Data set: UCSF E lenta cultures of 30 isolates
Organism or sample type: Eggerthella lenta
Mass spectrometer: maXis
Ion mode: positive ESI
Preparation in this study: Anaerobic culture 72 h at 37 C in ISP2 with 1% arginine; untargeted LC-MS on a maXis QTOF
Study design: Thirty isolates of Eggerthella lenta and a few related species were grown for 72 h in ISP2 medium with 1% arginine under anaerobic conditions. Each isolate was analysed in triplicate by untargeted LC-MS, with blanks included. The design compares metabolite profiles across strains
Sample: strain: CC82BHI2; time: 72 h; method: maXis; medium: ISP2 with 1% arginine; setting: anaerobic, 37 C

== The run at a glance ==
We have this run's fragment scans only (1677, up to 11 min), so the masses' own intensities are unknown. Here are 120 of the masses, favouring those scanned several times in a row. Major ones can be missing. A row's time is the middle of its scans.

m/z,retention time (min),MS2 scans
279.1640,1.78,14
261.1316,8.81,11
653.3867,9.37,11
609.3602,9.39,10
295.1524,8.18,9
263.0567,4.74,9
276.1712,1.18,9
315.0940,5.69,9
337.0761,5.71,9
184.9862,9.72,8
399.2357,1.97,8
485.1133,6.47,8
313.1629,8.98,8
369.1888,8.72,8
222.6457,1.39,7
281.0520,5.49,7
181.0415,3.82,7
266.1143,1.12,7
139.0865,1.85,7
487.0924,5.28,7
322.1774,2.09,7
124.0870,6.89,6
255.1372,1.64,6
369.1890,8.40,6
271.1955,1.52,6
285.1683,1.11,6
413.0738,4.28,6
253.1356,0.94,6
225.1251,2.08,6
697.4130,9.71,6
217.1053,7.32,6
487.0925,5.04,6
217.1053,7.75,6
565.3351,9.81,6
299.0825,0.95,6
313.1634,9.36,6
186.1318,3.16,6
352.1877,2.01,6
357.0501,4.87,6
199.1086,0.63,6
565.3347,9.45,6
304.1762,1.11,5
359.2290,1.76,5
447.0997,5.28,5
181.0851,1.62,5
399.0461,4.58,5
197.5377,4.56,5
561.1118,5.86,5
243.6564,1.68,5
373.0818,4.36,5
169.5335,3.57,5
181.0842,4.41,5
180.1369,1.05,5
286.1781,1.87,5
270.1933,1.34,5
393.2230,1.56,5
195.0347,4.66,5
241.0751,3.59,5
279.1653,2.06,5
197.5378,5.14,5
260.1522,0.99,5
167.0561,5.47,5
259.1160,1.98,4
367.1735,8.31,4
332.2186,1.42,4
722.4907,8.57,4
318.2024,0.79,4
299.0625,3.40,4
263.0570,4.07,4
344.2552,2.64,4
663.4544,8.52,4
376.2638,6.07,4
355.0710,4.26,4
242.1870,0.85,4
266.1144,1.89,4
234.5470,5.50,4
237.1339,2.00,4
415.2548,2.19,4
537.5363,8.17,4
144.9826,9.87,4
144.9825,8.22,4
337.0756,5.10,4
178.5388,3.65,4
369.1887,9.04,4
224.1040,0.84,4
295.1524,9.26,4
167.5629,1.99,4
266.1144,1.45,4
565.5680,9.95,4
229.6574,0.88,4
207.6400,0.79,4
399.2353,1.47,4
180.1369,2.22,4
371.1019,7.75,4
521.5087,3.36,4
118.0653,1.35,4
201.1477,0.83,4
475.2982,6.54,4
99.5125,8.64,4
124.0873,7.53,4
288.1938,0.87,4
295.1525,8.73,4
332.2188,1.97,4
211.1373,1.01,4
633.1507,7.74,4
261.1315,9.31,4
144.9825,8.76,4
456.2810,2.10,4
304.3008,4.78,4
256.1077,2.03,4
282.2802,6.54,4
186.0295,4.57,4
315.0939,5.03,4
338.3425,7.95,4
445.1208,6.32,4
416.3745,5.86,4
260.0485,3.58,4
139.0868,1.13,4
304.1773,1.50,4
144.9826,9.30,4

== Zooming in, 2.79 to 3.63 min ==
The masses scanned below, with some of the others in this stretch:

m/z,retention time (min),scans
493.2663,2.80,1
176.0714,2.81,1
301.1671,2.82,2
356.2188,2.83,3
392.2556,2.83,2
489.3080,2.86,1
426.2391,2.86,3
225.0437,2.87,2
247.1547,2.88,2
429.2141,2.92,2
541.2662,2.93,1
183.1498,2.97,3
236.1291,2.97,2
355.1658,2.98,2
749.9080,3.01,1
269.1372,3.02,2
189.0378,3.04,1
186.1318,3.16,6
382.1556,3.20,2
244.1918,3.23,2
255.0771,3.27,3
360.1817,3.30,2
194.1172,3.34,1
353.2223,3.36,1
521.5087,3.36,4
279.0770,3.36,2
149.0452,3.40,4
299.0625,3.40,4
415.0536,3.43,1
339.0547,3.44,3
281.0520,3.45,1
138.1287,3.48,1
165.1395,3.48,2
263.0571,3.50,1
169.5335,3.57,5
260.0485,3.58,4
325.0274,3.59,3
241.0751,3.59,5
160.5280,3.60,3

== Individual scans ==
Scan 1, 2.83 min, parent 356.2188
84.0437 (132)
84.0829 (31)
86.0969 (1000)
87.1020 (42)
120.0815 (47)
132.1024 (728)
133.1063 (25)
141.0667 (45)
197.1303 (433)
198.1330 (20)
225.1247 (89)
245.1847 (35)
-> Composition C17H30N3O5+; not identified further.
Peak assignments: m/z 84.0437 C4H6NO+ | m/z 86.0969 C5H12N+ | m/z 120.0815 C8H10N+ | m/z 132.1024 C6H14NO2+ | m/z 141.0667 C6H9N2O2+ | m/z 225.1247 C11H17N2O3+ loss of C6H13NO2

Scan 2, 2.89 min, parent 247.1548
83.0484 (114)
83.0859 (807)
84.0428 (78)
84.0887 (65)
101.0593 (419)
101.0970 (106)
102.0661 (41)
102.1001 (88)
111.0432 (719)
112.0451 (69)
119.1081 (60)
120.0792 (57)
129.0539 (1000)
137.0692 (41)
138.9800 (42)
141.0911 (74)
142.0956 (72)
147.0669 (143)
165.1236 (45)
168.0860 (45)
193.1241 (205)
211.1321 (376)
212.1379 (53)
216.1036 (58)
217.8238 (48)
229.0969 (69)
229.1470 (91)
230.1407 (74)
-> Composition C12H23O5+; not identified further. Another ion of the same compound would help confirm this.
Peak assignments: m/z 83.0484 C5H7O+ loss of C7H16O4 | m/z 83.0859 C6H11+ loss of C6H12O5 | m/z 101.0593 C5H9O2+ loss of C7H14O3 | m/z 101.0970 C6H13O+ loss of C6H10O4 | m/z 129.0539 C6H9O3+ loss of C6H14O2 | m/z 141.0911 C8H13O2+ loss of C4H10O3 | m/z 211.1321 C12H19O3+ loss of 2 H2O

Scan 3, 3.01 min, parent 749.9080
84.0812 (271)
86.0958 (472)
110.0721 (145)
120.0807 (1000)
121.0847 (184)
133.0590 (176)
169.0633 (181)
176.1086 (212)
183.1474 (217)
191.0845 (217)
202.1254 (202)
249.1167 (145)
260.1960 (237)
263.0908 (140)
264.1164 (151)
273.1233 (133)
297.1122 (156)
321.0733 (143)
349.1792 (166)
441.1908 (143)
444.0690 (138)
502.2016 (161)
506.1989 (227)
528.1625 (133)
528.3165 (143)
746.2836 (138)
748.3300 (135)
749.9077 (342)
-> Low-mass fragments fit 120.0807 C8H10N+, 86.0958 C5H12N+, 84.0812 C5H10N+.

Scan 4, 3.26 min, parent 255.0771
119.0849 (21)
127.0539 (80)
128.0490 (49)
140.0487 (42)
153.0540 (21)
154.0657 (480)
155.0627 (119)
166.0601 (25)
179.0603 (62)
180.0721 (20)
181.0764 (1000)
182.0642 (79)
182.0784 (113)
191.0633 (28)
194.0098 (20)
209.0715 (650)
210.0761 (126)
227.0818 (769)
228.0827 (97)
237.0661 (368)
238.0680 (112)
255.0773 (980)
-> Composition C14H11N2O3+; not identified further.
Peak assignments: m/z 127.0539 C10H7+ loss of C4H4N2O3 | m/z 128.0490 C9H6N+ loss of C5H5NO3 | m/z 154.0657 C11H8N+ loss of C3H3NO3 | m/z 179.0603 C12H7N2+ loss of C2H4O3 | m/z 181.0764 C12H9N2+ loss of C2H2O3 | m/z 209.0715 C13H9N2O+ loss of CH2O2 | m/z 227.0818 C13H11N2O2+ loss of CO | m/z 237.0661 C14H9N2O2+ loss of H2O | m/z 255.0773 precursor

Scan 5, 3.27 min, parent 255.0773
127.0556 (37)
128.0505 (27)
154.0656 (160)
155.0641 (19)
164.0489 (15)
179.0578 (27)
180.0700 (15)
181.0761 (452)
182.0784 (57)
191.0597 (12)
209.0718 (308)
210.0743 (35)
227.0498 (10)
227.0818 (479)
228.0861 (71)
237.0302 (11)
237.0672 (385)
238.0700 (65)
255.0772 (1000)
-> Composition C14H11N2O3+; not identified further.
Peak assignments: m/z 128.0505 C9H6N+ loss of C5H5NO3 | m/z 154.0656 C11H8N+ loss of C3H3NO3 | m/z 181.0761 C12H9N2+ loss of C2H2O3 | m/z 209.0718 C13H9N2O+ loss of CH2O2 | m/z 227.0818 C13H11N2O2+ loss of CO | m/z 237.0672 C14H9N2O2+ loss of H2O | m/z 255.0772 precursor

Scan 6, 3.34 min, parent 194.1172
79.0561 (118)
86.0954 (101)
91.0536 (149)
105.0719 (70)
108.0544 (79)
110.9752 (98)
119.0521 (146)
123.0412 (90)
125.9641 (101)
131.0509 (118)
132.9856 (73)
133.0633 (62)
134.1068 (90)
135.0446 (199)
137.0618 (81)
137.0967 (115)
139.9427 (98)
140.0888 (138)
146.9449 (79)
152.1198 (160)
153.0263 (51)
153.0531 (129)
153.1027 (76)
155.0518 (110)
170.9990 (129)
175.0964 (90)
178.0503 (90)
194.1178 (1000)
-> Tentative composition C11H16NO2+.

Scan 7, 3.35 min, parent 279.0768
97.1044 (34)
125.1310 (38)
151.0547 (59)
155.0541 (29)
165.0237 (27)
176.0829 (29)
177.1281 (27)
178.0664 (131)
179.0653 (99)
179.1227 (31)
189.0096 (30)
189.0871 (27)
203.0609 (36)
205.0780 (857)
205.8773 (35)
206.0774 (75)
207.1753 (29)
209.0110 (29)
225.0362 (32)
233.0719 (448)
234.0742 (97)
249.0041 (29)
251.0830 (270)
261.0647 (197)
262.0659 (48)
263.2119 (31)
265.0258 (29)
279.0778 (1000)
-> Composition C16H11N2O3+; not identified further. A better scan would help confirm this.

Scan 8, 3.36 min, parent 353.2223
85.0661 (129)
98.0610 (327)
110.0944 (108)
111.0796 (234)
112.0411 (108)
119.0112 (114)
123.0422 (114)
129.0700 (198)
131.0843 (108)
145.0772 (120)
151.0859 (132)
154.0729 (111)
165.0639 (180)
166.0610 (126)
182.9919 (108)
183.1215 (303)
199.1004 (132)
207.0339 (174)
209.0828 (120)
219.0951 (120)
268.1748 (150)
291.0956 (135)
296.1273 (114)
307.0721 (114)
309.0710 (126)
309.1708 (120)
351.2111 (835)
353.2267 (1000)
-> Low-mass fragments fit 129.0700 C10H9+, 98.0610 C5H8NO+.

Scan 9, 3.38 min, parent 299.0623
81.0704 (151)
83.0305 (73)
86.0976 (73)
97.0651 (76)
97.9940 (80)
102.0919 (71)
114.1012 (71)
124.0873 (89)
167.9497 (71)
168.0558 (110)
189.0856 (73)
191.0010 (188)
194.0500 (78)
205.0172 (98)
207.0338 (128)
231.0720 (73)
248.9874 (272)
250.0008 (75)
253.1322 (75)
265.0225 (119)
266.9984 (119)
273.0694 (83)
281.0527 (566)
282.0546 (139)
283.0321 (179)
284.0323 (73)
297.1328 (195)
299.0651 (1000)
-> Mass differences fit H2O to 281.0527. Low-mass fragments fit 86.0976 C5H12N+, 81.0704 C6H9+.

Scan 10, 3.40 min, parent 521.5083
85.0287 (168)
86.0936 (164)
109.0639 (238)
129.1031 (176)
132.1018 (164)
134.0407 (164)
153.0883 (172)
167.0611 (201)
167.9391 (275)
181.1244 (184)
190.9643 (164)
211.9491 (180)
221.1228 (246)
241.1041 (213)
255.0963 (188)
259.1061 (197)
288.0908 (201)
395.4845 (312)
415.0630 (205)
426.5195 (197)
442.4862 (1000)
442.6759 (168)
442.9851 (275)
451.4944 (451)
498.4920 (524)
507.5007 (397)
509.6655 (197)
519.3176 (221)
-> Low-mass fragments fit 129.1031 C6H13N2O+, 85.0287 C4H5O2+.

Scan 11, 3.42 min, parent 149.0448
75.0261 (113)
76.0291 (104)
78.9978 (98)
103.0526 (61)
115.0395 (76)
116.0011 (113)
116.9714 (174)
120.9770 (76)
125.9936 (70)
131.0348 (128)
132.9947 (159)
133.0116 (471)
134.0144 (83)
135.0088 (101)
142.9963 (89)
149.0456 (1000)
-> Tentative composition C5H9O5+. Much of the strong signal is not assigned to this ion.

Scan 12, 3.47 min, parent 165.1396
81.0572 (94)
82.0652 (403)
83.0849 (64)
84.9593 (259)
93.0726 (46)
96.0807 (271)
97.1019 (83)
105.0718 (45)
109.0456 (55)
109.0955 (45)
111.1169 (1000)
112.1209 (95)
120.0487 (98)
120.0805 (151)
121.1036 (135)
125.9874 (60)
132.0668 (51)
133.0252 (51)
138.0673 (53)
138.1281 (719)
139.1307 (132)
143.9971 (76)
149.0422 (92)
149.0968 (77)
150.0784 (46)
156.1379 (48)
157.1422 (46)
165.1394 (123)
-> Likely formula C10H16N2 ([M+H]+, ion C10H17N2+).
Peak assignments: m/z 82.0652 C5H8N+ loss of C5H9N | m/z 83.0849 C6H11+ loss of C4H6N2 | m/z 96.0807 C6H10N+ loss of C4H7N | m/z 97.1019 C7H13+ loss of C3H4N2 | m/z 111.1169 C8H15+ loss of C2H2N2 | m/z 120.0805 C8H10N+ loss of C2H7N | m/z 138.1281 C9H16N+ loss of HCN | m/z 165.1394 precursor

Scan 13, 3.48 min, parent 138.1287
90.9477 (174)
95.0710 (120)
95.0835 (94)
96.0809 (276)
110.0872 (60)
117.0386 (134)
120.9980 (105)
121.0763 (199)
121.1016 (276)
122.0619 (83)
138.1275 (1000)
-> Tentative composition C9H16N+. Possibly formed in the source.

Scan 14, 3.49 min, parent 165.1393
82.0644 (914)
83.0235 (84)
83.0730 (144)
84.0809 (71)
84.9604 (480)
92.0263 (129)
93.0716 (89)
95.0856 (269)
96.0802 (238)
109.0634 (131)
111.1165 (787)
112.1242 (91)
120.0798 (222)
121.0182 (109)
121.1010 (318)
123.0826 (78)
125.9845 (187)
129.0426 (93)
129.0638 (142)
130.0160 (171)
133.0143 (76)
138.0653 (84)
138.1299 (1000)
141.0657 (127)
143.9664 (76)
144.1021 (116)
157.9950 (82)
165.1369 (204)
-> Composition C10H17N2+; not identified further. A better scan would help confirm this.

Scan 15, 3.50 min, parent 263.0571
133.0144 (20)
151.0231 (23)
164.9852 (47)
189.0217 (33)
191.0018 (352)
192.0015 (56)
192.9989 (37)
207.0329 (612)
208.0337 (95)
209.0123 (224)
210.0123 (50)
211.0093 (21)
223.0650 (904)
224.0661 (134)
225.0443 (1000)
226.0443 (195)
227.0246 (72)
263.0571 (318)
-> Reads as siloxane background ion.

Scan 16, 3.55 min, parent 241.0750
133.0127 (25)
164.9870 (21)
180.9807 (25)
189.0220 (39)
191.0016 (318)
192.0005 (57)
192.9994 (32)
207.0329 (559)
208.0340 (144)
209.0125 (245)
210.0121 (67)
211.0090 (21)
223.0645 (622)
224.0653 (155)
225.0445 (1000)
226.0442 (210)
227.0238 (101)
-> Reads as siloxane background ion.

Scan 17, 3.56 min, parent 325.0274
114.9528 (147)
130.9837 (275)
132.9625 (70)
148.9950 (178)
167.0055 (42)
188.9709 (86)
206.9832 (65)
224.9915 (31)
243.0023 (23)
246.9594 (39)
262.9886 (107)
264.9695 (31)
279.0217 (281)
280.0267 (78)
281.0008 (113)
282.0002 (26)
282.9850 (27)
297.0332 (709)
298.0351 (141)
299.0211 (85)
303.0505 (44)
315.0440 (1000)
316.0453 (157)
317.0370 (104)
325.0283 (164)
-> Likely calcium adduct ion: CaC9H17O8S+.

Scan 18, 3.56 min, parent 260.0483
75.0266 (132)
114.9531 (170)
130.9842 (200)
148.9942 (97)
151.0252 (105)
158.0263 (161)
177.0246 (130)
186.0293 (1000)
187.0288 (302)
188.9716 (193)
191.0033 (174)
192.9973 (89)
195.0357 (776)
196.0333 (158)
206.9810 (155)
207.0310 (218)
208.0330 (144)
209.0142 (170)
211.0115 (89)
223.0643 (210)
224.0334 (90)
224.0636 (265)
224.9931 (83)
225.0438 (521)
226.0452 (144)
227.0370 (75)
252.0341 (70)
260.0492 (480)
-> Reads as metal adduct ion.

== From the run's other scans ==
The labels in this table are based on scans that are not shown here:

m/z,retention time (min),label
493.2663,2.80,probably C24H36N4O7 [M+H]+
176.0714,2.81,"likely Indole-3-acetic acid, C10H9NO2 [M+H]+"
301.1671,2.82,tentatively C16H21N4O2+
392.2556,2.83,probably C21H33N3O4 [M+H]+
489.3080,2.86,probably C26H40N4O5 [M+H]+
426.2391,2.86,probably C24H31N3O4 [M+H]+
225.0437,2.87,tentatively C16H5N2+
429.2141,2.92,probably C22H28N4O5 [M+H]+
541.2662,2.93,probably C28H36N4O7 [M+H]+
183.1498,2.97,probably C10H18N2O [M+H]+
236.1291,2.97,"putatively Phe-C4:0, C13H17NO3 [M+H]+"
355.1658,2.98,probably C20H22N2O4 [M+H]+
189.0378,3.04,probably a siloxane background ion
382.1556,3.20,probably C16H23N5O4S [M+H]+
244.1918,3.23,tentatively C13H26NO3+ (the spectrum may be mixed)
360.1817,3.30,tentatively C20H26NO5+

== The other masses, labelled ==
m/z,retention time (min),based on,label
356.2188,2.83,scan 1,C17H30N3O5+
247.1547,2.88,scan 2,probably C12H23O5+
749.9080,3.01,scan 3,unknown
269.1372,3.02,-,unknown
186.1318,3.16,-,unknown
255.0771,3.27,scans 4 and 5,C14H11N2O3+
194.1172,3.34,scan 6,tentatively C11H16NO2+
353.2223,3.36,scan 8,unknown
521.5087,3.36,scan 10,unknown
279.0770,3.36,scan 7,probably C16H11N2O3+
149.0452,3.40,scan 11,tentatively C5H9O5+ (the spectrum may be mixed)
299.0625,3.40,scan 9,unknown
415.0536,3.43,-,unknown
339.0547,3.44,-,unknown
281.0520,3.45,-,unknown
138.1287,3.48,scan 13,tentatively C9H16N+
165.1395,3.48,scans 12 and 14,probably C10H16N2 [M+H]+
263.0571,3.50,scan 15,probably a siloxane background ion
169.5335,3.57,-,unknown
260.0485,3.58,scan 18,probably a metal adduct ion
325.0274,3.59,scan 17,probably a calcium adduct ion
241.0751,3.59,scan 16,probably a siloxane background ion
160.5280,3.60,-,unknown